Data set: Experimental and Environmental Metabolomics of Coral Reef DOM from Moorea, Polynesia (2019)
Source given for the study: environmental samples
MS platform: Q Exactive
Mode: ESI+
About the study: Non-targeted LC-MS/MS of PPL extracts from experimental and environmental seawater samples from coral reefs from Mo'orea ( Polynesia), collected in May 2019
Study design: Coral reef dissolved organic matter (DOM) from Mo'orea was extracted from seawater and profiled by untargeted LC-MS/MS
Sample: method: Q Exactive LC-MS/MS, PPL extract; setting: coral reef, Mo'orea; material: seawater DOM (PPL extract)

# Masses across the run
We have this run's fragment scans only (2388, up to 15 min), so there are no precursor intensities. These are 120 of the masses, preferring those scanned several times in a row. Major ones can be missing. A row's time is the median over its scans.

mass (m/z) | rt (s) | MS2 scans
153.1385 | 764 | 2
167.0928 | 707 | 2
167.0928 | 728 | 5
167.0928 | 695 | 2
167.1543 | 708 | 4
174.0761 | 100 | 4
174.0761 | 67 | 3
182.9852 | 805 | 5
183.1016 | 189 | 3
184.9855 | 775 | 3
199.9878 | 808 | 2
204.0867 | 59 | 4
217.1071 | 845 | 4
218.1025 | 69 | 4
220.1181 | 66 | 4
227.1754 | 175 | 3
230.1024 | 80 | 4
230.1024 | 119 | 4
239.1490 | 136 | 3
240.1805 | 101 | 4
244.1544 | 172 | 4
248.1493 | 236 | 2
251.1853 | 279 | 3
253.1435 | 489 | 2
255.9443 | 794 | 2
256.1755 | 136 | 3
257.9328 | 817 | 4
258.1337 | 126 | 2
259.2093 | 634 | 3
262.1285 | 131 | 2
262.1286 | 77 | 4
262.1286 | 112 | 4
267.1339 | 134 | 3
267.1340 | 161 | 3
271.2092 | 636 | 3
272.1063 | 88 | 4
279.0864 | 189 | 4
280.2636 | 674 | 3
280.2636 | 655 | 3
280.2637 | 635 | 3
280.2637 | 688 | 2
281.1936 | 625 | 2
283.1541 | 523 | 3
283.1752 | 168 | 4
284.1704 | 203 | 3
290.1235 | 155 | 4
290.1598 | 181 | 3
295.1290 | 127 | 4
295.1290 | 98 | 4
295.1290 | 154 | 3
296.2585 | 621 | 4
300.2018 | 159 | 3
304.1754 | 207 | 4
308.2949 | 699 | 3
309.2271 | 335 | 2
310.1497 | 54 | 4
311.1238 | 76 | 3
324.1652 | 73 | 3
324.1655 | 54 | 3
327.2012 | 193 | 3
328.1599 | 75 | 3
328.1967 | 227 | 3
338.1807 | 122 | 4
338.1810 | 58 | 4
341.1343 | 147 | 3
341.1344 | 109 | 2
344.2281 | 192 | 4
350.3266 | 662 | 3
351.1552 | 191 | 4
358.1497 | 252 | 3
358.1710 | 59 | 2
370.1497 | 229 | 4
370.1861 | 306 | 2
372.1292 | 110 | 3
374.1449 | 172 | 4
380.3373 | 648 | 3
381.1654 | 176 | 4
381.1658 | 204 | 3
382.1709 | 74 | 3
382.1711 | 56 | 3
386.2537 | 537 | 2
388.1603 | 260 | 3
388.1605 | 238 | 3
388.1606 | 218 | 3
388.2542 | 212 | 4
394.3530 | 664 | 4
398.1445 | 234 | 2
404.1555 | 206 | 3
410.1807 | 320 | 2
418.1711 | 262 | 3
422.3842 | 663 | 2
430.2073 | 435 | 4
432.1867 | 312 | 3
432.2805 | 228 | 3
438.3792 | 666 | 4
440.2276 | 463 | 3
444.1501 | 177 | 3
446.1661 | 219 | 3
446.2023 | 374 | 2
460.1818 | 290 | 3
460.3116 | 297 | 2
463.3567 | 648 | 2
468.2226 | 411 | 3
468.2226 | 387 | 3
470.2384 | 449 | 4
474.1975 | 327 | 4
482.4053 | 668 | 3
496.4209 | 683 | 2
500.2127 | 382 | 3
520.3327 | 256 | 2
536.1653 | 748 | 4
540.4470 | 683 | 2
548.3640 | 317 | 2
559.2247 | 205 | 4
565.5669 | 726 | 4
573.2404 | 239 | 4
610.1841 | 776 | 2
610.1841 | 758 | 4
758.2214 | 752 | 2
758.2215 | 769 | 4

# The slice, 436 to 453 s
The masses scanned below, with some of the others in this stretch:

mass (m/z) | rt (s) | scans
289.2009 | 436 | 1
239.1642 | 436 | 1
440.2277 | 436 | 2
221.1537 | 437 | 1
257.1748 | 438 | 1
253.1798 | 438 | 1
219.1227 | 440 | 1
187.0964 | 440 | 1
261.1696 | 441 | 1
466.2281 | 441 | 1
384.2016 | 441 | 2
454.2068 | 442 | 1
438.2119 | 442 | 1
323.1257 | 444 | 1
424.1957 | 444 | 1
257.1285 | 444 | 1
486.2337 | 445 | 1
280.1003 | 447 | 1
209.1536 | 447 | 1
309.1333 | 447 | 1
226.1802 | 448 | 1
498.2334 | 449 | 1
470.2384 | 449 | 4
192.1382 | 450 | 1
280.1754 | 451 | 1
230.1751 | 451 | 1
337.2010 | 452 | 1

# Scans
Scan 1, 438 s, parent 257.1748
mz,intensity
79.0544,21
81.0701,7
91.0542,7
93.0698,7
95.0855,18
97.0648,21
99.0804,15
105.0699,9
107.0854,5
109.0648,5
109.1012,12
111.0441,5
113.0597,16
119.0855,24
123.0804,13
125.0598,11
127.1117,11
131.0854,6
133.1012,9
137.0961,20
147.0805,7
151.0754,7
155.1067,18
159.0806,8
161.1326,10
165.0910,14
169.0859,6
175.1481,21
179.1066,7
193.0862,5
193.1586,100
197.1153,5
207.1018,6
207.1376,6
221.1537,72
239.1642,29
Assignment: The ion is C14H25O4+. (p = 1.00).
Annotated peaks:
  m/z 239.1642 C14H23O3+ (loss of H2O)
  m/z 221.1537 C14H21O2+ (loss of 2 H2O)
  m/z 207.1376 C13H19O2+
  m/z 193.1586 C13H21O+ (loss of CH2O2 + H2O)
  m/z 179.1066 C11H15O2+
  m/z 175.1481 C13H19+
  m/z 169.0859 C9H13O3+ (loss of C5H12O)
  m/z 161.1326 C12H17+
  m/z 159.0806 C11H11O+
  m/z 155.1067 C9H15O2+ (loss of C5H10O2)
  m/z 137.0961 C9H13O+ (loss of C5H12O3)
  m/z 133.1012 C10H13+
  m/z 131.0854 C10H11+
  m/z 127.1117 C8H15O+ (loss of C6H10O3)
  m/z 125.0598 C7H9O2+ (loss of C7H16O2)
  m/z 123.0804 C8H11O+ (loss of C6H14O3)
  m/z 119.0855 C9H11+
  m/z 113.0597 C6H9O2+ (loss of C8H16O2)
  m/z 111.0441 C6H7O2+ (loss of C8H18O2)
  m/z 109.1012 C8H13+ (loss of C6H12O4)
  m/z 109.0648 C7H9O+ (loss of C7H16O3)
  m/z 107.0854 C8H11+ (loss of C6H14O4)
  m/z 105.0699 C8H9+
  m/z 99.0804 C6H11O+ (loss of C8H14O3)
  m/z 97.0648 C6H9O+ (loss of C8H16O3)
  m/z 95.0855 C7H11+ (loss of C7H14O4)
  m/z 93.0698 C7H9+ (loss of C7H16O4)
  m/z 91.0542 C7H7+
  m/z 81.0701 C6H9+ (loss of C8H16O4)
  m/z 79.0544 C6H7+ (loss of C8H18O4)

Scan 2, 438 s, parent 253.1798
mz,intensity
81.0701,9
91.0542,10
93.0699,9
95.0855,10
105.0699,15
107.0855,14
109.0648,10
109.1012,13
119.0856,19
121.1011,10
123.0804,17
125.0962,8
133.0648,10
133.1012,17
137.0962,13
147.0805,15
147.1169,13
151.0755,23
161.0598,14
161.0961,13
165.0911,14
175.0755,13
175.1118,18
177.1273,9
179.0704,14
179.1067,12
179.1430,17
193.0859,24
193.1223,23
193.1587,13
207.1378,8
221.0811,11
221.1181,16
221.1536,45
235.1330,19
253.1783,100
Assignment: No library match. No confident formula. Losses from the precursor: CH4O to 221.1536, C2H6O to 207.1378, C2H4O2 to 193.1587. Low-mass fragments fit 165.0911 C10H13O2+, 151.0755 C9H11O2+, 147.1169 C11H15+, 137.0962 C9H13O+, 133.1012 C10H13+, 125.0962 C8H13O+, 123.0804 C8H11O+, 121.1011 C9H13+, 119.0856 C9H11+, 109.1012 C8H13+, 109.0648 C7H9O+, 107.0855 C8H11+, 105.0699 C8H9+, 95.0855 C7H11+, 93.0699 C7H9+, 91.0542 C7H7+, 81.0701 C6H9+. Possible markers: 91.0542 (benzyl or tropylium).

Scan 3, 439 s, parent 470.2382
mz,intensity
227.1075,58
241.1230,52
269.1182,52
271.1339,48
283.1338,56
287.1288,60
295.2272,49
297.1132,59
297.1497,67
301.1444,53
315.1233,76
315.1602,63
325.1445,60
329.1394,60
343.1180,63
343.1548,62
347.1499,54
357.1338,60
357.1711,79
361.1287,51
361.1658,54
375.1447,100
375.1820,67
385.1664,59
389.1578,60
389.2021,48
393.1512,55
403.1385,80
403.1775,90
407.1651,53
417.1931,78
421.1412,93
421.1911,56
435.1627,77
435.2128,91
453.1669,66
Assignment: The ion is C23H36NO9+.

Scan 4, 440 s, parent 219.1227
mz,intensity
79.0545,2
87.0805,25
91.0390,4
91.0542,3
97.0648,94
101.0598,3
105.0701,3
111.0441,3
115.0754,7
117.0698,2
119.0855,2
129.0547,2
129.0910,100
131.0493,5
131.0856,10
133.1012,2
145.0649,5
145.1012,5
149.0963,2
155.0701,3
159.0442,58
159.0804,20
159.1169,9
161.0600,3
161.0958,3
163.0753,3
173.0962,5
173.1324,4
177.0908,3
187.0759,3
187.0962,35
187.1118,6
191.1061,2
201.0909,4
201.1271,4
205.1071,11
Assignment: Likely formula C10H18O5 ([M+H]+, ion C10H19O5+). (p = 0.97).
Annotated peaks:
  m/z 205.1071 C9H17O5+ (loss of CH2)
  m/z 187.0962 C9H15O4+ (loss of CH4O)
  m/z 131.0493 C9H7O+
  m/z 129.0910 C7H13O2+ (loss of C3H6O3)
  m/z 115.0754 C6H11O2+ (loss of C4H8O3)
  m/z 97.0648 C6H9O+ (loss of C4H10O4)
  m/z 87.0805 C5H11O+ (loss of C5H8O4)

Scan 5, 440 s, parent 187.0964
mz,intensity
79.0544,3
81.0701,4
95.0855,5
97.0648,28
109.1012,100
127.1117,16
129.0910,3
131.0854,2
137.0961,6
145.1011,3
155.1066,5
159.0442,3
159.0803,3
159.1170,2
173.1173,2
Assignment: The ion is C9H15O4+. (p = 0.96).
Annotated peaks:
  m/z 109.1012 C8H13+ (loss of CH2O4)
  m/z 97.0648 C6H9O+ (loss of C3H6O3)
  m/z 95.0855 C7H11+ (loss of C2H4O4)

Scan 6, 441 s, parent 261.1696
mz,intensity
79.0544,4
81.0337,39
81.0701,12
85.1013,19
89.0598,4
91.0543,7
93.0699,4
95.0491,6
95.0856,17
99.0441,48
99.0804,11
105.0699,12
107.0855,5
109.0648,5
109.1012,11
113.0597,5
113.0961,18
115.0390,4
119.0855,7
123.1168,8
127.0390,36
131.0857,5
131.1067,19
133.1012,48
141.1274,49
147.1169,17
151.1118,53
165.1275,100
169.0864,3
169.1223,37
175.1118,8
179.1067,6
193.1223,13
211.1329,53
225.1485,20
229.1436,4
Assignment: Likely formula C13H24O5 ([M+H]+, ion C13H25O5+). (p = 0.98).
Annotated peaks:
  m/z 225.1485 C13H21O3+ (loss of 2 H2O)
  m/z 211.1329 C12H19O3+
  m/z 193.1223 C12H17O2+
  m/z 179.1067 C11H15O2+
  m/z 175.1118 C12H15O+
  m/z 169.1223 C10H17O2+ (loss of C3H8O3)
  m/z 165.1275 C11H17O+
  m/z 151.1118 C10H15O+
  m/z 147.1169 C11H15+
  m/z 141.1274 C9H17O+ (loss of C4H8O4)
  m/z 133.1012 C10H13+
  m/z 131.1067 C7H15O2+ (loss of C6H10O3)
  m/z 131.0857 C10H11+
  m/z 127.0390 C6H7O3+
  m/z 123.1168 C9H15+ (loss of C4H10O5)
  m/z 119.0855 C9H11+
  m/z 113.0961 C7H13O+ (loss of C6H12O4)
  m/z 113.0597 C6H9O2+ (loss of C7H16O3)
  m/z 109.1012 C8H13+ (loss of C5H12O5)
  m/z 109.0648 C7H9O+
  m/z 107.0855 C8H11+
  m/z 105.0699 C8H9+
  m/z 99.0804 C6H11O+ (loss of C7H14O4)
  m/z 99.0441 C5H7O2+ (loss of C8H18O3)
  m/z 95.0856 C7H11+ (loss of C6H14O5)
  m/z 95.0491 C6H7O+
  m/z 93.0699 C7H9+
  m/z 91.0543 C7H7+
  m/z 85.1013 C6H13+ (loss of C7H12O5)
  m/z 81.0701 C6H9+ (loss of C7H16O5)
  m/z 81.0337 C5H5O+

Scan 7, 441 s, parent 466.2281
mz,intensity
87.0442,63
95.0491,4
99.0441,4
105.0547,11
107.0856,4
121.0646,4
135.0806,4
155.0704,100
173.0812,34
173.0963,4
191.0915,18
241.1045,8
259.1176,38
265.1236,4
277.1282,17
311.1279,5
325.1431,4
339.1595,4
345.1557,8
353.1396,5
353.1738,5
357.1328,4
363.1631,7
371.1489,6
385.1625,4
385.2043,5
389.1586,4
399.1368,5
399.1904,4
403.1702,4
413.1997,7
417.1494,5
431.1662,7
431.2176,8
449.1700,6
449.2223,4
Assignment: [M+NH4]+ of C20H32O11, probably CC(O)CC(=O)OC(C)CC(=O)OC(C)CC(=O)OC(C)CC(=O)OC(C)CC(=O)O. (p = 0.71).
Chance of each structure for C20H32O11 [M+NH4]+:
  CC(O)CC(=O)OC(C)CC(=O)OC(C)CC(=O)OC(C)CC(=O)OC(C)CC(=O)O 0.71
  not listed 0.29
Annotated peaks:
  m/z 345.1557 C16H25O8+ (loss of C4H11NO3)
  m/z 277.1282 C12H21O7+ (loss of C8H15NO4)
  m/z 259.1176 C12H19O6+
  m/z 191.0915 C8H15O5+
  m/z 173.0963 C12H13O+
  m/z 173.0812 C8H13O4+
  m/z 155.0704 C8H11O3+
  m/z 105.0547 C4H9O3+
  m/z 87.0442 C4H7O2+

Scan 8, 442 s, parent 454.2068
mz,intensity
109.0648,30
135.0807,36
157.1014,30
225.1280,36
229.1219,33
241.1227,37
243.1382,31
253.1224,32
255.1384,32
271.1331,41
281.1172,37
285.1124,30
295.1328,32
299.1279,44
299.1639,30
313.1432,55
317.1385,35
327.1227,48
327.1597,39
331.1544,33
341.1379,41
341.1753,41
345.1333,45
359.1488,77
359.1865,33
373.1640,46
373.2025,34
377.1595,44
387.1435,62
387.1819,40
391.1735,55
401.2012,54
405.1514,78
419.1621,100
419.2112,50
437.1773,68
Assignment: Likely formula C22H28O9 ([M+NH4]+, ion C22H32NO9+). (p = 0.98).
Annotated peaks:
  m/z 387.1435 C21H23O7+
  m/z 377.1595 C20H25O7+ (loss of C2H7NO2)
  m/z 373.1640 C21H25O6+
  m/z 359.1865 C21H27O5+ (loss of CH5NO4)
  m/z 359.1488 C20H23O6+
  m/z 345.1333 C19H21O6+
  m/z 341.1753 C21H25O4+
  m/z 341.1379 C20H21O5+
  m/z 331.1544 C19H23O5+ (loss of C3H9NO4)
  m/z 327.1597 C20H23O4+
  m/z 327.1227 C19H19O5+
  m/z 317.1385 C18H21O5+ (loss of C4H11NO4)
  m/z 313.1432 C19H21O4+
  m/z 299.1639 C19H23O3+ (loss of C3H9NO6)
  m/z 295.1328 C19H19O3+
  m/z 271.1331 C17H19O3+ (loss of C5H13NO6)
  m/z 255.1384 C17H19O2+ (loss of C5H13NO7)
  m/z 243.1382 C16H19O2+
  m/z 241.1227 C16H17O2+
  m/z 229.1219 C15H17O2+
  m/z 225.1280 C16H17O+
  m/z 157.1014 C12H13+
  m/z 135.0807 C9H11O+
  m/z 109.0648 C7H9O+

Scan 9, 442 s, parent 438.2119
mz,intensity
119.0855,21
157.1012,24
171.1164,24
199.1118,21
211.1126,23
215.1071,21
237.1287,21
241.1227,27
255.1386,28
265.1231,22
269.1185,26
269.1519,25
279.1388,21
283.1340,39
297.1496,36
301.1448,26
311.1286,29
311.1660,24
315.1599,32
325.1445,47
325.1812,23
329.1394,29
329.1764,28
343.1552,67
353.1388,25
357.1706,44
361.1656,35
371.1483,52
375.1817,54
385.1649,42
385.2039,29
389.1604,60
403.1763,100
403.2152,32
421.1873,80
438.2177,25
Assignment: Likely formula C22H28O8 ([M+NH4]+, ion C22H32NO8+). (p = 0.98).
Annotated peaks:
  m/z 438.2177 precursor
  m/z 421.1873 C22H29O8+ (loss of NH3)
  m/z 403.1763 C22H27O7+ (loss of H2O + NH3)
  m/z 389.1604 C21H25O7+
  m/z 385.1649 C22H25O6+ (loss of 2 H2O + NH3)
  m/z 371.1483 C21H23O6+
  m/z 361.1656 C20H25O6+ (loss of C2H7NO2)
  m/z 357.1706 C21H25O5+
  m/z 353.1388 C21H21O5+
  m/z 343.1552 C20H23O5+
  m/z 329.1394 C19H21O5+
  m/z 325.1445 C20H21O4+
  m/z 315.1599 C19H23O4+ (loss of C3H9NO4)
  m/z 311.1286 C19H19O4+
  m/z 297.1496 C19H21O3+
  m/z 279.1388 C19H19O2+
  m/z 255.1386 C17H19O2+ (loss of C5H13NO6)
  m/z 241.1227 C16H17O2+ (loss of C6H15NO6)
  m/z 215.1071 C14H15O2+
  m/z 211.1126 C15H15O+
  m/z 199.1118 C14H15O+
  m/z 171.1164 C13H15+
  m/z 157.1012 C12H13+
  m/z 119.0855 C9H11+

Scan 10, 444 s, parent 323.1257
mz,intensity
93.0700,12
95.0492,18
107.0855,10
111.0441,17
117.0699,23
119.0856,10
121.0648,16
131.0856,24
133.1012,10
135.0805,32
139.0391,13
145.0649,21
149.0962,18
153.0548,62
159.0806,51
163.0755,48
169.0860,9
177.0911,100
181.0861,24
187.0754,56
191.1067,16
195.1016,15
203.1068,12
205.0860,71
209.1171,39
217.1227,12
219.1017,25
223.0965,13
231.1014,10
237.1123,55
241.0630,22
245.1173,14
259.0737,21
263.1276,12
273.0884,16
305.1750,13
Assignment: The ion is C18H20NaO4+. This ion alone may not settle the call. (p = 0.93).
Annotated peaks:
  m/z 263.1276 C15H19O4+ (loss of C3HNa)
  m/z 245.1173 C15H17O3+ (loss of C3H3NaO)
  m/z 237.1123 C13H17O4+ (loss of C5H3Na)
  m/z 231.1014 C14H15O3+ (loss of C4H5NaO)
  m/z 223.0965 C12H15O4+ (loss of C6H5Na)
  m/z 219.1017 C13H15O3+ (loss of C5H5NaO)
  m/z 217.1227 C14H17O2+ (loss of C4H3NaO2)
  m/z 209.1171 C12H17O3+ (loss of C6H3NaO)
  m/z 205.0860 C12H13O3+ (loss of C6H7NaO)
  m/z 203.1068 C13H15O2+ (loss of C5H5NaO2)
  m/z 195.1016 C11H15O3+ (loss of C7H5NaO)
  m/z 191.1067 C12H15O2+ (loss of C6H5NaO2)
  m/z 187.0754 C12H11O2+ (loss of C6H9NaO2)
  m/z 181.0861 C10H13O3+ (loss of C8H7NaO)
  m/z 177.0911 C11H13O2+ (loss of C7H7NaO2)
  m/z 169.0860 C9H13O3+ (loss of C9H7NaO)
  m/z 163.0755 C10H11O2+ (loss of C8H9NaO2)
  m/z 159.0806 C11H11O+ (loss of C7H9NaO3)
  m/z 153.0548 C8H9O3+ (loss of C10H11NaO)
  m/z 149.0962 C10H13O+ (loss of C8H7NaO3)
  m/z 145.0649 C10H9O+ (loss of C8H11NaO3)
  m/z 139.0391 C7H7O3+ (loss of C11H13NaO)
  m/z 135.0805 C9H11O+ (loss of C9H9NaO3)
  m/z 133.1012 C10H13+ (loss of C8H7NaO4)
  m/z 131.0856 C10H11+ (loss of C8H9NaO4)
  m/z 121.0648 C8H9O+
  m/z 119.0856 C9H11+
  m/z 117.0699 C9H9+
  m/z 111.0441 C6H7O2+
  m/z 107.0855 C8H11+
  m/z 95.0492 C6H7O+
  m/z 93.0700 C7H9+

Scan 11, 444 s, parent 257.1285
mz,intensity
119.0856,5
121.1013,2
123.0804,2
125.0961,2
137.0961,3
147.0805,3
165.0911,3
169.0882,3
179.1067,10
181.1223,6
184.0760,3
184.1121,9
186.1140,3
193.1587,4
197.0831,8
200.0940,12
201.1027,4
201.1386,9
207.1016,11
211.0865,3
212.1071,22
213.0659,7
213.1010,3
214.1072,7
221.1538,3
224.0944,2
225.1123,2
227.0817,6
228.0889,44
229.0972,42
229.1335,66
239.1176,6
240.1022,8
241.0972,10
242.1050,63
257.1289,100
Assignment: The ion is C15H17N2O2+. (p = 1.00).
Annotated peaks:
  m/z 257.1289 precursor
  m/z 242.1050 C14H14N2O2+•
  m/z 241.0972 C14H13N2O2+ (loss of CH4)
  m/z 240.1022 C15H14NO2+ (loss of NH3)
  m/z 239.1176 C15H15N2O+ (loss of H2O)
  m/z 229.1335 C14H17N2O+ (loss of CO)
  m/z 229.0972 C13H13N2O2+ (loss of C2H4)
  m/z 228.0889 C13H12N2O2+•
  m/z 227.0817 C13H11N2O2+ (loss of C2H6)
  m/z 213.0659 C12H9N2O2+ (loss of C3H8)
  m/z 212.1071 C14H14NO+ (loss of CH3NO)
  m/z 211.0865 C13H11N2O+ (loss of C2H6O)
  m/z 201.1386 C13H17N2+ (loss of C2O2)
  m/z 201.1027 C12H13N2O+ (loss of C3H4O)
  m/z 200.0940 C12H12N2O+•
  m/z 197.0831 C13H11NO+•
  m/z 184.1121 C13H14N+ (loss of C2H3NO2)
  m/z 179.1067 C11H15O2+ (loss of C4H2N2)
  m/z 165.0911 C10H13O2+ (loss of C5H4N2)
  m/z 147.0805 C10H11O+ (loss of C5H6N2O)
  m/z 119.0856 C9H11+ (loss of C6H6N2O2)

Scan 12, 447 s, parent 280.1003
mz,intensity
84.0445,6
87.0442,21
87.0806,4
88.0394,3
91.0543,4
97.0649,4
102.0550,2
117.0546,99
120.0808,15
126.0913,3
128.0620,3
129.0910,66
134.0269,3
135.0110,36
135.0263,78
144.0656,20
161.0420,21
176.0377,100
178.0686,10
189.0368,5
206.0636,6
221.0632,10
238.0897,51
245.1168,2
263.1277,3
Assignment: Likely formula C14H17NO3S ([M+H]+, ion C14H18NO3S+). (p = 0.95). Likely class: Carboxylic acids and derivatives.
Annotated peaks:
  m/z 238.0897 C12H16NO2S+ (loss of C2H2O)
  m/z 221.0632 C12H13O2S+ (loss of C2H5NO)
  m/z 206.0636 C11H12NOS+ (loss of C3H6O2)
  m/z 189.0368 C11H9OS+ (loss of C3H9NO2)
  m/z 178.0686 C10H12NS+ (loss of C4H6O3)
  m/z 176.0377 C6H10NO3S+ (loss of C8H8)
  m/z 161.0420 C10H9S+ (loss of C4H9NO3)
  m/z 144.0656 C6H10NO3+ (loss of C8H8S)
  m/z 135.0263 C8H7S+ (loss of C6H11NO3)
  m/z 135.0110 C4H7O3S+ (loss of C10H11N)
  m/z 129.0910 C7H13O2+ (loss of C7H5NOS)
  m/z 120.0808 C8H10N+ (loss of C6H8O3S)
  m/z 117.0546 C5H9O3+ (loss of C9H9NS)
  m/z 87.0442 C4H7O2+ (loss of C10H11NOS)
  m/z 84.0445 C4H6NO+ (loss of C10H12O2S)

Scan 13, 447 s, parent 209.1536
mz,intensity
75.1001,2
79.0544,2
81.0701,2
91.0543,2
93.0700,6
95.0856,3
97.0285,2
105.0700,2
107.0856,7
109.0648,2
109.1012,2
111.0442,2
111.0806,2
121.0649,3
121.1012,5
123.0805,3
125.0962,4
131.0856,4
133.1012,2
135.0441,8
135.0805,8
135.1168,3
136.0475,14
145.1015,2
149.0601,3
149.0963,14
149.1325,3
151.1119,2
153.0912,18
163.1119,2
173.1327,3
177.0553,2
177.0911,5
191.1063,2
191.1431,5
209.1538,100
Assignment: Likely formula C13H20O2 ([M+H]+, ion C13H21O2+). (p = 0.83).
Annotated peaks:
  m/z 209.1538 precursor
  m/z 191.1431 C13H19O+ (loss of H2O)
  m/z 173.1327 C13H17+ (loss of 2 H2O)
  m/z 163.1119 C11H15O+ (loss of C2H6O)
  m/z 153.0912 C9H13O2+ (loss of C4H8)
  m/z 151.1119 C10H15O+ (loss of C3H6O)
  m/z 149.1325 C11H17+ (loss of C2H4O2)
  m/z 149.0963 C10H13O+ (loss of C3H8O)
  m/z 145.1015 C11H13+
  m/z 135.1168 C10H15+ (loss of C3H6O2)
  m/z 135.0805 C9H11O+ (loss of C4H10O)
  m/z 133.1012 C10H13+ (loss of C3H8O2)
  m/z 131.0856 C10H11+
  m/z 125.0962 C8H13O+ (loss of C5H8O)
  m/z 123.0805 C8H11O+ (loss of C5H10O)
  m/z 121.1012 C9H13+ (loss of C4H8O2)
  m/z 121.0649 C8H9O+ (loss of C5H12O)
  m/z 111.0806 C7H11O+ (loss of C6H10O)
  m/z 111.0442 C6H7O2+ (loss of C7H14)
  m/z 109.1012 C8H13+ (loss of C5H8O2)
  m/z 109.0648 C7H9O+ (loss of C6H12O)
  m/z 107.0856 C8H11+ (loss of C5H10O2)
  m/z 105.0700 C8H9+ (loss of C5H12O2)
  m/z 97.0285 C5H5O2+ (loss of C8H16)
  m/z 95.0856 C7H11+ (loss of C6H10O2)
  m/z 93.0700 C7H9+ (loss of C6H12O2)
  m/z 91.0543 C7H7+ (loss of C6H14O2)
  m/z 81.0701 C6H9+ (loss of C7H12O2)
  m/z 79.0544 C6H7+ (loss of C7H14O2)

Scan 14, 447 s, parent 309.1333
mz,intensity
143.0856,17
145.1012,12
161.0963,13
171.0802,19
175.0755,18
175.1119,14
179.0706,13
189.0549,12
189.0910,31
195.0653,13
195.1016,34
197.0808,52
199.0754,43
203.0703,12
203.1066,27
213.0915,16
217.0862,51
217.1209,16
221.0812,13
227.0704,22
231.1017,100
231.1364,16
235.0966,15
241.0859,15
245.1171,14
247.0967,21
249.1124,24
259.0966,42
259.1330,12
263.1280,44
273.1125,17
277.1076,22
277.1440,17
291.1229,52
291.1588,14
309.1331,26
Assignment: Likely formula C16H20O6 ([M+H]+, ion C16H21O6+). (p = 0.97).
Annotated peaks:
  m/z 309.1331 precursor
  m/z 291.1229 C16H19O5+ (loss of H2O)
  m/z 277.1076 C15H17O5+ (loss of CH4O)
  m/z 273.1125 C16H17O4+ (loss of 2 H2O)
  m/z 263.1280 C15H19O4+ (loss of CH2O2)
  m/z 259.0966 C15H15O4+
  m/z 249.1124 C14H17O4+ (loss of C2H4O2)
  m/z 247.0967 C14H15O4+ (loss of C2H6O2)
  m/z 245.1171 C15H17O3+ (loss of CH2O2 + H2O)
  m/z 241.0859 C15H13O3+
  m/z 235.0966 C13H15O4+ (loss of C3H6O2)
  m/z 231.1017 C14H15O3+ (loss of C2H6O3)
  m/z 227.0704 C14H11O3+
  m/z 221.0812 C12H13O4+ (loss of C4H8O2)
  m/z 217.0862 C13H13O3+ (loss of C3H8O3)
  m/z 213.0915 C14H13O2+
  m/z 203.1066 C13H15O2+ (loss of C3H6O4)
  m/z 203.0703 C12H11O3+ (loss of C4H10O3)
  m/z 199.0754 C13H11O2+
  m/z 197.0808 C10H13O4+ (loss of C6H8O2)
  m/z 195.1016 C11H15O3+ (loss of C5H6O3)
  m/z 195.0653 C10H11O4+ (loss of C6H10O2)
  m/z 189.0910 C12H13O2+ (loss of C4H8O4)
  m/z 189.0549 C11H9O3+ (loss of C5H12O3)
  m/z 179.0706 C10H11O3+ (loss of C6H10O3)
  m/z 175.1119 C12H15O+ (loss of C4H6O5)
  m/z 175.0755 C11H11O2+ (loss of C5H10O4)
  m/z 171.0802 C12H11O+ (loss of C4H10O5)
  m/z 161.0963 C11H13O+ (loss of C5H8O5)
  m/z 145.1012 C11H13+ (loss of C5H8O6)
  m/z 143.0856 C11H11+ (loss of C5H10O6)

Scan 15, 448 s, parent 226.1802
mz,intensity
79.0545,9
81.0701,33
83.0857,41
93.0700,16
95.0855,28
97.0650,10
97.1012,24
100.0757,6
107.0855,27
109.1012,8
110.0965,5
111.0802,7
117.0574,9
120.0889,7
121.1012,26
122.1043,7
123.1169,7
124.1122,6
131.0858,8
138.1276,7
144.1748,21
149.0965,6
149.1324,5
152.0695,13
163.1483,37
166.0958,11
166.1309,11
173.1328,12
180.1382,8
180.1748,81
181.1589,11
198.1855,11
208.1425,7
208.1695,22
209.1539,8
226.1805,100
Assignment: Comes out with scan 13, and together they fit one molecule, C13H20O2, as [M+H]+ there and [M+NH4]+ here. The ion is then C13H24NO2+.
Annotated peaks:
  m/z 226.1805 precursor
  m/z 209.1539 C13H21O2+ (loss of NH3)
  m/z 208.1695 C13H22NO+ (loss of H2O)
  m/z 181.1589 C12H21O+ (loss of CH3NO)
  m/z 180.1748 C12H22N+ (loss of CH2O2)
  m/z 173.1328 C13H17+ (loss of 2 H2O + NH3)
  m/z 163.1483 C12H19+ (loss of CH5NO2)
  m/z 149.1324 C11H17+ (loss of C2H7NO2)
  m/z 138.1276 C9H16N+ (loss of C4H8O2)
  m/z 131.0858 C10H11+
  m/z 124.1122 C8H14N+ (loss of C5H10O2)
  m/z 123.1169 C9H15+ (loss of C4H9NO2)
  m/z 121.1012 C9H13+ (loss of C4H11NO2)
  m/z 111.0802 C7H11O+ (loss of C6H13NO)
  m/z 110.0965 C7H12N+ (loss of C6H12O2)
  m/z 109.1012 C8H13+ (loss of C5H11NO2)
  m/z 107.0855 C8H11+ (loss of C5H13NO2)
  m/z 100.0757 C5H10NO+ (loss of C8H14O)
  m/z 97.1012 C7H13+ (loss of C6H11NO2)
  m/z 97.0650 C6H9O+ (loss of C7H15NO)
  m/z 95.0855 C7H11+ (loss of C6H13NO2)
  m/z 93.0700 C7H9+ (loss of C6H15NO2)
  m/z 83.0857 C6H11+ (loss of C7H13NO2)
  m/z 81.0701 C6H9+ (loss of C7H15NO2)
  m/z 79.0545 C6H7+ (loss of C7H17NO2)

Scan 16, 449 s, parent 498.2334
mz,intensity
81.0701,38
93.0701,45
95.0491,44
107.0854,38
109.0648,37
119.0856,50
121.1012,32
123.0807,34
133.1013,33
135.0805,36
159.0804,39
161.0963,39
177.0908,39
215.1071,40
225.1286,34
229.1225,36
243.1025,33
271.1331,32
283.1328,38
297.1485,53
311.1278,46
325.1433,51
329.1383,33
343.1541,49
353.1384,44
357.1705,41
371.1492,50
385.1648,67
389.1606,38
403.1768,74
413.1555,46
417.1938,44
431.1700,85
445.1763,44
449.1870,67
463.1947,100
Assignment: Likely formula C24H32O10 ([M+NH4]+, ion C24H36NO10+). (p = 0.97).
Annotated peaks:
  m/z 431.1700 C23H27O8+
  m/z 389.1606 C21H25O7+
  m/z 385.1648 C22H25O6+
  m/z 371.1492 C21H23O6+
  m/z 357.1705 C21H25O5+
  m/z 353.1384 C21H21O5+
  m/z 271.1331 C17H19O3+
  m/z 243.1025 C15H15O3+
  m/z 229.1225 C15H17O2+
  m/z 215.1071 C14H15O2+
  m/z 177.0908 C11H13O2+
  m/z 161.0963 C11H13O+
  m/z 159.0804 C11H11O+
  m/z 135.0805 C9H11O+
  m/z 133.1013 C10H13+
  m/z 123.0807 C8H11O+
  m/z 121.1012 C9H13+
  m/z 119.0856 C9H11+
  m/z 109.0648 C7H9O+
  m/z 107.0854 C8H11+
  m/z 95.0491 C6H7O+
  m/z 93.0701 C7H9+
  m/z 81.0701 C6H9+

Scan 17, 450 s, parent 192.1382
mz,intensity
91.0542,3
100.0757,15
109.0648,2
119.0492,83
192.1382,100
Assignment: C12H17NO, seen as [M+H]+; assigned to DEET, CCN(CC)C(=O)c1cccc(C)c1. (p = 0.94).
Chance of each structure for C12H17NO [M+H]+:
  DEET, CCN(CC)C(=O)c1cccc(C)c1 0.94
  not listed 0.06
Annotated peaks:
  m/z 192.1382 precursor
  m/z 119.0492 C8H7O+ (*C(=O)c1cccc(C)c1)
  m/z 100.0757 C5H10NO+ (*C(=O)N(CC)CC)

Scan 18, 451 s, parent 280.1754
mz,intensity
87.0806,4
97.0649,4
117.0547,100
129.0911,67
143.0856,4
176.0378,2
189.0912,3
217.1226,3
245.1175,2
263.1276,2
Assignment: Likely formula C12H22O6 ([M+NH4]+, ion C12H26NO6+). (p = 0.98).
Annotated peaks:
  m/z 143.0856 C11H11+
  m/z 129.0911 C7H13O2+ (loss of C5H13NO4)
  m/z 117.0547 C5H9O3+ (loss of C7H17NO3)

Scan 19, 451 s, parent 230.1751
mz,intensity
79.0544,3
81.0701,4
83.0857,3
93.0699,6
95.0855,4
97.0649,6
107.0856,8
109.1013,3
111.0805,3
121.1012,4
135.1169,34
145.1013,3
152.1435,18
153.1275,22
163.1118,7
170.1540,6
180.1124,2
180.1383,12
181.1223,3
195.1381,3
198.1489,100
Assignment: Likely formula C12H23NO3 ([M+H]+, ion C12H24NO3+). (p = 1.00).
Annotated peaks:
  m/z 198.1489 C11H20NO2+ (loss of CH4O)
  m/z 180.1383 C11H18NO+
  m/z 170.1540 C10H20NO+ (loss of C2H4O2)
  m/z 163.1118 C11H15O+
  m/z 153.1275 C10H17O+ (loss of C2H7NO2)
  m/z 152.1435 C10H18N+ (loss of C2H6O3)
  m/z 135.1169 C10H15+
  m/z 107.0856 C8H11+
  m/z 97.0649 C6H9O+ (loss of C6H15NO2)
  m/z 95.0855 C7H11+ (loss of C5H13NO3)
  m/z 93.0699 C7H9+
  m/z 81.0701 C6H9+ (loss of C6H15NO3)

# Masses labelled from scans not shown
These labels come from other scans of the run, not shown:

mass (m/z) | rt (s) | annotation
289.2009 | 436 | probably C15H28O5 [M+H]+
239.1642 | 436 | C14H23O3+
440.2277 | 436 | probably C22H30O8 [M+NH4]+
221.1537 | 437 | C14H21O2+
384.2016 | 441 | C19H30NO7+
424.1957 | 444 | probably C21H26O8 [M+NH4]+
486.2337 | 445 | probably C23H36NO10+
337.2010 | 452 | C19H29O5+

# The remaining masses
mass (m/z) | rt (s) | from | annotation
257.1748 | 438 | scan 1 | C14H25O4+
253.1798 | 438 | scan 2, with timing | probably [M+H-2H2O]+ of the molecule that gives 289.2009 (C15H28O5)
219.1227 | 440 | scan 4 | probably C10H18O5 [M+H]+
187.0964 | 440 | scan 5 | C9H15O4+
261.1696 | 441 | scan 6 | probably C13H24O5 [M+H]+
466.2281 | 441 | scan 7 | likely CC(O)CC(=O)OC(C)CC(=O)OC(C)CC(=O)OC(C)CC(=O)OC(C)CC(=O)O, C20H32O11 [M+NH4]+
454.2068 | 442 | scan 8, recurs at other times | probably C22H28O9 [M+NH4]+ (perhaps background, or a peak's tail)
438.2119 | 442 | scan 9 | probably C22H28O8 [M+NH4]+
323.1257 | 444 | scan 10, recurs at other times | probably C18H20NaO4+ (perhaps background, or a peak's tail)
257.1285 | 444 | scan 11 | C15H17N2O2+
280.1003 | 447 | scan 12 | probably C14H17NO3S [M+H]+
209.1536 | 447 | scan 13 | probably C13H20O2 [M+H]+
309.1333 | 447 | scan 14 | probably C16H20O6 [M+H]+
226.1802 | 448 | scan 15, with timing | probably [M+NH4]+ of the molecule that gives 209.1536 (C13H20O2)
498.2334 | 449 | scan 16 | probably C24H32O10 [M+NH4]+
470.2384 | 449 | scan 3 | probably C23H36NO9+
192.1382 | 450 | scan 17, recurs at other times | DEET, C12H17NO [M+H]+ (perhaps background, or a peak's tail)
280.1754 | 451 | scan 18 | probably C12H22O6 [M+NH4]+
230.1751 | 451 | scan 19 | probably C12H23NO3 [M+H]+

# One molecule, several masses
- At 436 s, 2 masses probably come from one molecule, C15H28O5: 289.2009 [M+H]+ and 253.1798 [M+H-2H2O]+.
- At 447 s, 2 masses probably come from one molecule, C13H20O2: 209.1536 [M+H]+ and 226.1802 [M+NH4]+.